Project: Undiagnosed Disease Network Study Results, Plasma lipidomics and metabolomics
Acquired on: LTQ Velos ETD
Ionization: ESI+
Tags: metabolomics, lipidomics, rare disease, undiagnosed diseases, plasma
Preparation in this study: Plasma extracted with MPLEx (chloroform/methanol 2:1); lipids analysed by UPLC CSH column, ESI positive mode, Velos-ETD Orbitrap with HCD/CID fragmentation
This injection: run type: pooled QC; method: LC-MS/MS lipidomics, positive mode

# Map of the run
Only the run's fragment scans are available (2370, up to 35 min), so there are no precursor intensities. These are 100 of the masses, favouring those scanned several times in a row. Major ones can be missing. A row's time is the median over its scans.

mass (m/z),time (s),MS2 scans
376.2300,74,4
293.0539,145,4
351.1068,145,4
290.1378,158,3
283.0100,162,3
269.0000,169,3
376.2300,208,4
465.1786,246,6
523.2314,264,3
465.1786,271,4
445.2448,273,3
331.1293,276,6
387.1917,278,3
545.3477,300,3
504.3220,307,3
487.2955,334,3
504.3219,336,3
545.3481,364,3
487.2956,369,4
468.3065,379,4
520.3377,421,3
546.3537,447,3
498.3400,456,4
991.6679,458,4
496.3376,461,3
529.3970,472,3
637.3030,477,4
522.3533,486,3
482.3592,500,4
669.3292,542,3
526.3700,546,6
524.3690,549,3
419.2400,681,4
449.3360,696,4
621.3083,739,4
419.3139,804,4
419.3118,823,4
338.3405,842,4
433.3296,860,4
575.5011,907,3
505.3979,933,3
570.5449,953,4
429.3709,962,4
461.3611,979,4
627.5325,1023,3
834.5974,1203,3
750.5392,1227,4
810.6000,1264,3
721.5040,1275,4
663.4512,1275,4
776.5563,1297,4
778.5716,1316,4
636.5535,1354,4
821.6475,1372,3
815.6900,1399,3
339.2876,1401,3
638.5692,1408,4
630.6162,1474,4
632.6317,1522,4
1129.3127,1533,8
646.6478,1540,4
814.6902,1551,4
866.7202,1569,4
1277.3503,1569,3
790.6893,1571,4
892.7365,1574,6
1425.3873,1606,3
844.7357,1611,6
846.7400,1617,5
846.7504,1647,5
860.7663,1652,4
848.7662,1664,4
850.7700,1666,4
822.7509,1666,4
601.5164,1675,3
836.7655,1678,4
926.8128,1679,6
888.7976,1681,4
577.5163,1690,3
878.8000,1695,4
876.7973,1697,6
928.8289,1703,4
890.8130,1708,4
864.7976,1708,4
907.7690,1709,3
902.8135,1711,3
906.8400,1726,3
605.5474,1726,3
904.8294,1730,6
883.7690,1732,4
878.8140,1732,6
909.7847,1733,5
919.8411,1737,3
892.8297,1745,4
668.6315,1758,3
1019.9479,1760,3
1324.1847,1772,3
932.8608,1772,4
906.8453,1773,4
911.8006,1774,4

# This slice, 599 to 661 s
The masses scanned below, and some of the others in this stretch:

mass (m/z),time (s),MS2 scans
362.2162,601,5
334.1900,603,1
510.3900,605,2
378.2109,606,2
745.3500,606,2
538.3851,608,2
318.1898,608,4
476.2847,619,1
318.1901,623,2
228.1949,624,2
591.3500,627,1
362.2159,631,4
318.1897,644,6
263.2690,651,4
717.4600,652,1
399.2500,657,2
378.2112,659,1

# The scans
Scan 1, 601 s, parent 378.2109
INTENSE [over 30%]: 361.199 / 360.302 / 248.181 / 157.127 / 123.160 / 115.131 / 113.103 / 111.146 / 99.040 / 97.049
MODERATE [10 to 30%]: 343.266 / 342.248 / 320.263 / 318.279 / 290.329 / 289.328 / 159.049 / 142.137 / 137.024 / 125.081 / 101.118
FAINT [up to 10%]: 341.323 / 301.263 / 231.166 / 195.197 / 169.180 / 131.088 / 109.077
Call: Ion formula probably C17H32NO8+. This scan alone may not settle the call.

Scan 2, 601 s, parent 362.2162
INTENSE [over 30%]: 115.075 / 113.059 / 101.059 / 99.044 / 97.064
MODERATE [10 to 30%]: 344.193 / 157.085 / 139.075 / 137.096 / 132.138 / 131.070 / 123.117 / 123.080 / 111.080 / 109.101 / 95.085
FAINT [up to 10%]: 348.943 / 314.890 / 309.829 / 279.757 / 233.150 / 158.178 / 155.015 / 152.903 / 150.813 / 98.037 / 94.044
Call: Likely formula C17H28O7 ([M+NH4]+, ion C17H32NO7+).
Assigned peaks: m/z 95.085 C7H11+ | m/z 97.064 C6H9O+ | m/z 99.044 C5H7O2+ | m/z 101.059 C5H9O2+ | m/z 109.101 C8H13+ | m/z 111.080 C7H11O+ | m/z 113.059 C6H9O2+ | m/z 115.075 C6H11O2+ | m/z 123.080 C8H11O+ | m/z 123.117 C9H15+ | m/z 131.070 C6H11O3+ | m/z 137.096 C9H13O+ | m/z 139.075 C8H11O2+ | m/z 157.085 C8H13O3+

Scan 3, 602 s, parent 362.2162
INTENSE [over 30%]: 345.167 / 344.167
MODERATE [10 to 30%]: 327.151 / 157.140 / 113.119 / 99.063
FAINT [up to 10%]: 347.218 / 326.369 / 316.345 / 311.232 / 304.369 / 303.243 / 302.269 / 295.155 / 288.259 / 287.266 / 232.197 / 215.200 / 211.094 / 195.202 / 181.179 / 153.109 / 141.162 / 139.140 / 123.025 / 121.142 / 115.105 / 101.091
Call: The ion is C17H32NO7+. This scan alone may not settle the call.

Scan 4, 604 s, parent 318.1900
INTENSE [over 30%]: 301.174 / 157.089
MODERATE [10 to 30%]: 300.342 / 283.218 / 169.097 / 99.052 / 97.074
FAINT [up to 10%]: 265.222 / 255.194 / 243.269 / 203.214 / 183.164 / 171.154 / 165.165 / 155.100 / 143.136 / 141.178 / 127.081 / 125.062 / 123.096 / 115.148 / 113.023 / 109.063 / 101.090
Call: The ion is C15H28NO6+. This scan alone may not settle the call. Some main peaks are unassigned, so the spectrum may be mixed.

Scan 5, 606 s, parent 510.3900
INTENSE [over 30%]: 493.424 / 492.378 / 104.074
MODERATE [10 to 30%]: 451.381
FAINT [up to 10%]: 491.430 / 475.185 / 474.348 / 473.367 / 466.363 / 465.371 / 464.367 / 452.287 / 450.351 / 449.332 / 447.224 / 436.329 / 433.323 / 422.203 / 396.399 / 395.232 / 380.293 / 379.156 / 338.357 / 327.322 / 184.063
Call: Ion formula probably C26H57NO6P+.

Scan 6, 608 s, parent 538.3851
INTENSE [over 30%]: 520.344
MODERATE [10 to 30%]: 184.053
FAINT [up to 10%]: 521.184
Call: Ion formula probably C27H57NO7P+. Some main peaks are unassigned, so the spectrum may be mixed.

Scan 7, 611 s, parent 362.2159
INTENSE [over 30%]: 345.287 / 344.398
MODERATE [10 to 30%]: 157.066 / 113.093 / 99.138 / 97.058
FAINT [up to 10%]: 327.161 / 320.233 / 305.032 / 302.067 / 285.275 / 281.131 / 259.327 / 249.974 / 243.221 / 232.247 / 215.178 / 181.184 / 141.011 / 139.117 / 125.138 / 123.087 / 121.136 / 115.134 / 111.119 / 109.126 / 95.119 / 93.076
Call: The ion is C17H32NO7+. This scan alone may not settle the call.

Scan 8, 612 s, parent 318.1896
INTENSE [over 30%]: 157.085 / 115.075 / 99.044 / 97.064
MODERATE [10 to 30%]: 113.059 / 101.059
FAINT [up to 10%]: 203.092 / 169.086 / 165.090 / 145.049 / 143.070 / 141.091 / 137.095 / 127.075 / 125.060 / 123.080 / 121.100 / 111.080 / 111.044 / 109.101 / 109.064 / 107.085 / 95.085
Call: Likely formula C15H24O6 ([M+NH4]+, ion C15H28NO6+).
Assigned peaks: m/z 95.085 C7H11+ | m/z 97.064 C6H9O+ | m/z 99.044 C5H7O2+ | m/z 101.059 C5H9O2+ | m/z 109.064 C7H9O+ | m/z 111.044 C6H7O2+ | m/z 111.080 C7H11O+ | m/z 113.059 C6H9O2+ | m/z 115.075 C6H11O2+ | m/z 123.080 C8H11O+ | m/z 125.060 C7H9O2+ | m/z 127.075 C7H11O2+ | m/z 137.095 C9H13O+ | m/z 141.091 C8H13O2+ | m/z 157.085 C8H13O3+ | m/z 169.086 C9H13O3+
Chance of each structure for C15H24O6 [M+NH4]+: CC=COC1C(C2COC(C)(C)O2)OC2OC(C)(C)OC21: 0.11 | none of these: 0.89

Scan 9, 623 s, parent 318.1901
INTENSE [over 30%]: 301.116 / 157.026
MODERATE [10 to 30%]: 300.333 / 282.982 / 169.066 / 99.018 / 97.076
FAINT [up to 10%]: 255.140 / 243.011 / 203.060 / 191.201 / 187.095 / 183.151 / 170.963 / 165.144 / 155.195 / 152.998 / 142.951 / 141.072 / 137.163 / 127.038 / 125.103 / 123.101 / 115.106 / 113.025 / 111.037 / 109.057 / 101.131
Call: The ion is C15H28NO6+. This scan alone may not settle the call. Some main peaks are unassigned, so the spectrum may be mixed.

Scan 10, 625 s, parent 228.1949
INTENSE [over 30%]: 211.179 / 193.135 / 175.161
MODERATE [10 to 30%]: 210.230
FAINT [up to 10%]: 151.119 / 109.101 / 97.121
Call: The ion is C13H26NO2+. This scan alone may not settle the call. Some main peaks are unassigned, so the spectrum may be mixed.

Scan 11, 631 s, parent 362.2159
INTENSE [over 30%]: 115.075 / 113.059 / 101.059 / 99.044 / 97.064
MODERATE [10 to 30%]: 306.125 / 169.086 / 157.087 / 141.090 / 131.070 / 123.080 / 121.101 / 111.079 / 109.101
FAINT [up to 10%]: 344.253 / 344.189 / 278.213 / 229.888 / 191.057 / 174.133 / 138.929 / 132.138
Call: Likely formula C17H28O7 ([M+NH4]+, ion C17H32NO7+).
Assigned peaks: m/z 97.064 C6H9O+ | m/z 99.044 C5H7O2+ | m/z 101.059 C5H9O2+ | m/z 109.101 C8H13+ | m/z 111.079 C7H11O+ | m/z 113.059 C6H9O2+ | m/z 115.075 C6H11O2+ | m/z 121.101 C9H13+ | m/z 123.080 C8H11O+ | m/z 131.070 C6H11O3+ | m/z 141.090 C8H13O2+ | m/z 169.086 C9H13O3+

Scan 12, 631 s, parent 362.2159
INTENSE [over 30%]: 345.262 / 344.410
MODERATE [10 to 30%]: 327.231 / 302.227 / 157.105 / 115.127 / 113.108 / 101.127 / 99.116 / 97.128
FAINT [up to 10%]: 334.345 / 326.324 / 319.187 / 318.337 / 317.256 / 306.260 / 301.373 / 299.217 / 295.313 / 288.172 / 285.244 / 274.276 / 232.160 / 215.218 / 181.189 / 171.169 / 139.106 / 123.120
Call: The ion is C17H32NO7+. This scan alone may not settle the call.

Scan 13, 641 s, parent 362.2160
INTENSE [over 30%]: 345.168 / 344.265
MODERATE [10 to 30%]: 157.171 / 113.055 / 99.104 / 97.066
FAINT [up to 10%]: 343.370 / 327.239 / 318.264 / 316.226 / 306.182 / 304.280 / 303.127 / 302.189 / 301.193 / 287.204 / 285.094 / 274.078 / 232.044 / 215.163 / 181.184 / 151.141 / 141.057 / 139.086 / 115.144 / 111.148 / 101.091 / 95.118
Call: The ion is C17H32NO7+. This scan alone may not settle the call.

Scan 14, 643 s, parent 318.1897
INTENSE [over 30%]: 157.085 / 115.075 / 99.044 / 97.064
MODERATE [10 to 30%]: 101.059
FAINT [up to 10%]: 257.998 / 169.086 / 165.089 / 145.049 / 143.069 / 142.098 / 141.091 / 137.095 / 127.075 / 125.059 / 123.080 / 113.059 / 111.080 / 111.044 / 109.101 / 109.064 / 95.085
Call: Likely formula C15H24O6 ([M+NH4]+, ion C15H28NO6+).
Assigned peaks: m/z 95.085 C7H11+ | m/z 97.064 C6H9O+ | m/z 99.044 C5H7O2+ | m/z 101.059 C5H9O2+ | m/z 111.044 C6H7O2+ | m/z 113.059 C6H9O2+ | m/z 115.075 C6H11O2+ | m/z 123.080 C8H11O+ | m/z 125.059 C7H9O2+ | m/z 137.095 C9H13O+ | m/z 141.091 C8H13O2+ | m/z 145.049 C6H9O4+ | m/z 157.085 C8H13O3+ | m/z 169.086 C9H13O3+
Chance of each structure for C15H24O6 [M+NH4]+: CC=COC1C(C2COC(C)(C)O2)OC2OC(C)(C)OC21: 0.11 | none of these: 0.89

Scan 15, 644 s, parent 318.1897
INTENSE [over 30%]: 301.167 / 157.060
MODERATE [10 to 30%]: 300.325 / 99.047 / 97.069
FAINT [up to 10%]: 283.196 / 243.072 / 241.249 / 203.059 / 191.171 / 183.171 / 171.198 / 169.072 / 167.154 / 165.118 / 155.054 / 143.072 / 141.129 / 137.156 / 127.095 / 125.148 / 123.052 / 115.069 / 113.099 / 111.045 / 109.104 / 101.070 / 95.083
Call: The ion is C15H28NO6+. This scan alone may not settle the call.

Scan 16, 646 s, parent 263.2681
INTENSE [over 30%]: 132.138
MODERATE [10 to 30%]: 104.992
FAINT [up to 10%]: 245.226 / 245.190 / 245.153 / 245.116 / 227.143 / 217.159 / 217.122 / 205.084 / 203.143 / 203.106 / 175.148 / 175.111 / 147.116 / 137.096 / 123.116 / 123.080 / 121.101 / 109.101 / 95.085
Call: Ion formula probably C14H35N2O2+.
Assigned peaks: m/z 132.138 C7H18NO+

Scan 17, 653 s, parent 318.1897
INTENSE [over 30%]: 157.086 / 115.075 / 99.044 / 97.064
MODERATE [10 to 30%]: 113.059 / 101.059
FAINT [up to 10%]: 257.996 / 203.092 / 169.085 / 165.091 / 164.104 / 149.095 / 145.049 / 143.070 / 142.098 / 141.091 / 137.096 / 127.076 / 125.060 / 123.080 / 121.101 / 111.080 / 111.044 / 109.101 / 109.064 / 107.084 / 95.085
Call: Likely formula C15H24O6 ([M+NH4]+, ion C15H28NO6+).
Assigned peaks: m/z 95.085 C7H11+ | m/z 97.064 C6H9O+ | m/z 99.044 C5H7O2+ | m/z 101.059 C5H9O2+ | m/z 109.101 C8H13+ | m/z 111.044 C6H7O2+ | m/z 113.059 C6H9O2+ | m/z 115.075 C6H11O2+ | m/z 123.080 C8H11O+ | m/z 125.060 C7H9O2+ | m/z 127.076 C7H11O2+ | m/z 141.091 C8H13O2+ | m/z 145.049 C6H9O4+ | m/z 157.086 C8H13O3+
Chance of each structure for C15H24O6 [M+NH4]+: CC=COC1C(C2COC(C)(C)O2)OC2OC(C)(C)OC21: 0.11 | none of these: 0.89

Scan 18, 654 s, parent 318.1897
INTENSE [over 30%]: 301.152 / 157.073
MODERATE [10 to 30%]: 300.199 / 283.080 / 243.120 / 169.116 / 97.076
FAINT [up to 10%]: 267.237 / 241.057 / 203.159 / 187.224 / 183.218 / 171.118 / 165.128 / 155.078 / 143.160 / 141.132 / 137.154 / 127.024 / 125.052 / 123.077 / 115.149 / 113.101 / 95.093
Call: The ion is C15H28NO6+. This scan alone may not settle the call.

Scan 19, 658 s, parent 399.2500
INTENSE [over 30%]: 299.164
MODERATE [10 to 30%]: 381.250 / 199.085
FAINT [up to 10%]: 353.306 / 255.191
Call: Ion formula probably C18H40O7P+. This scan alone may not settle the call.

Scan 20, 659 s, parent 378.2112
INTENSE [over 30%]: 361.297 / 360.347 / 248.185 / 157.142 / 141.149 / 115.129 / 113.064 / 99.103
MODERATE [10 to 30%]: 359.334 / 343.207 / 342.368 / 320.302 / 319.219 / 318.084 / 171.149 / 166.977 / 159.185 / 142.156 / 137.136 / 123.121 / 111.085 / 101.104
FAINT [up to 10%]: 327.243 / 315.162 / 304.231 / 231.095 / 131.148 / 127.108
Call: Ion formula probably C17H32NO8+. This spectrum alone may not be enough to confirm it.

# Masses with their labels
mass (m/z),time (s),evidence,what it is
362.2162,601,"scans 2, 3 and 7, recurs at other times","probably C17H28O7 [M+NH4]+ (perhaps background, or a peak's tail)"
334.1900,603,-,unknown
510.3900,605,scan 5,tentatively C26H57NO6P+
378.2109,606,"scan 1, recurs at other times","tentatively C17H32NO8+ (perhaps background, or a peak's tail)"
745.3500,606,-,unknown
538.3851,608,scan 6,tentatively C27H57NO7P+ (the spectrum may be mixed)
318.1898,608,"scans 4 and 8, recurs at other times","probably C15H24O6 [M+NH4]+ (perhaps background, or a peak's tail)"
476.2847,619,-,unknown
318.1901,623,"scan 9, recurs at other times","probably C15H28NO6+ (the spectrum may be mixed) (perhaps background, or a peak's tail)"
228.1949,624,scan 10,probably C13H26NO2+ (the spectrum may be mixed)
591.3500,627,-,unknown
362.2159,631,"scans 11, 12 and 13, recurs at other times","probably C17H28O7 [M+NH4]+ (perhaps background, or a peak's tail)"
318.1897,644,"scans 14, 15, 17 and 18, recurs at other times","probably C15H24O6 [M+NH4]+ (perhaps background, or a peak's tail)"
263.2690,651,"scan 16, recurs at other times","tentatively C14H35N2O2+ (perhaps background, or a peak's tail)"
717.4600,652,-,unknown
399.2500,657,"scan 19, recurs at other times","tentatively C18H40O7P+ (perhaps background, or a peak's tail)"
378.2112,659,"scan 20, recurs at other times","tentatively C17H32NO8+ (perhaps background, or a peak's tail)"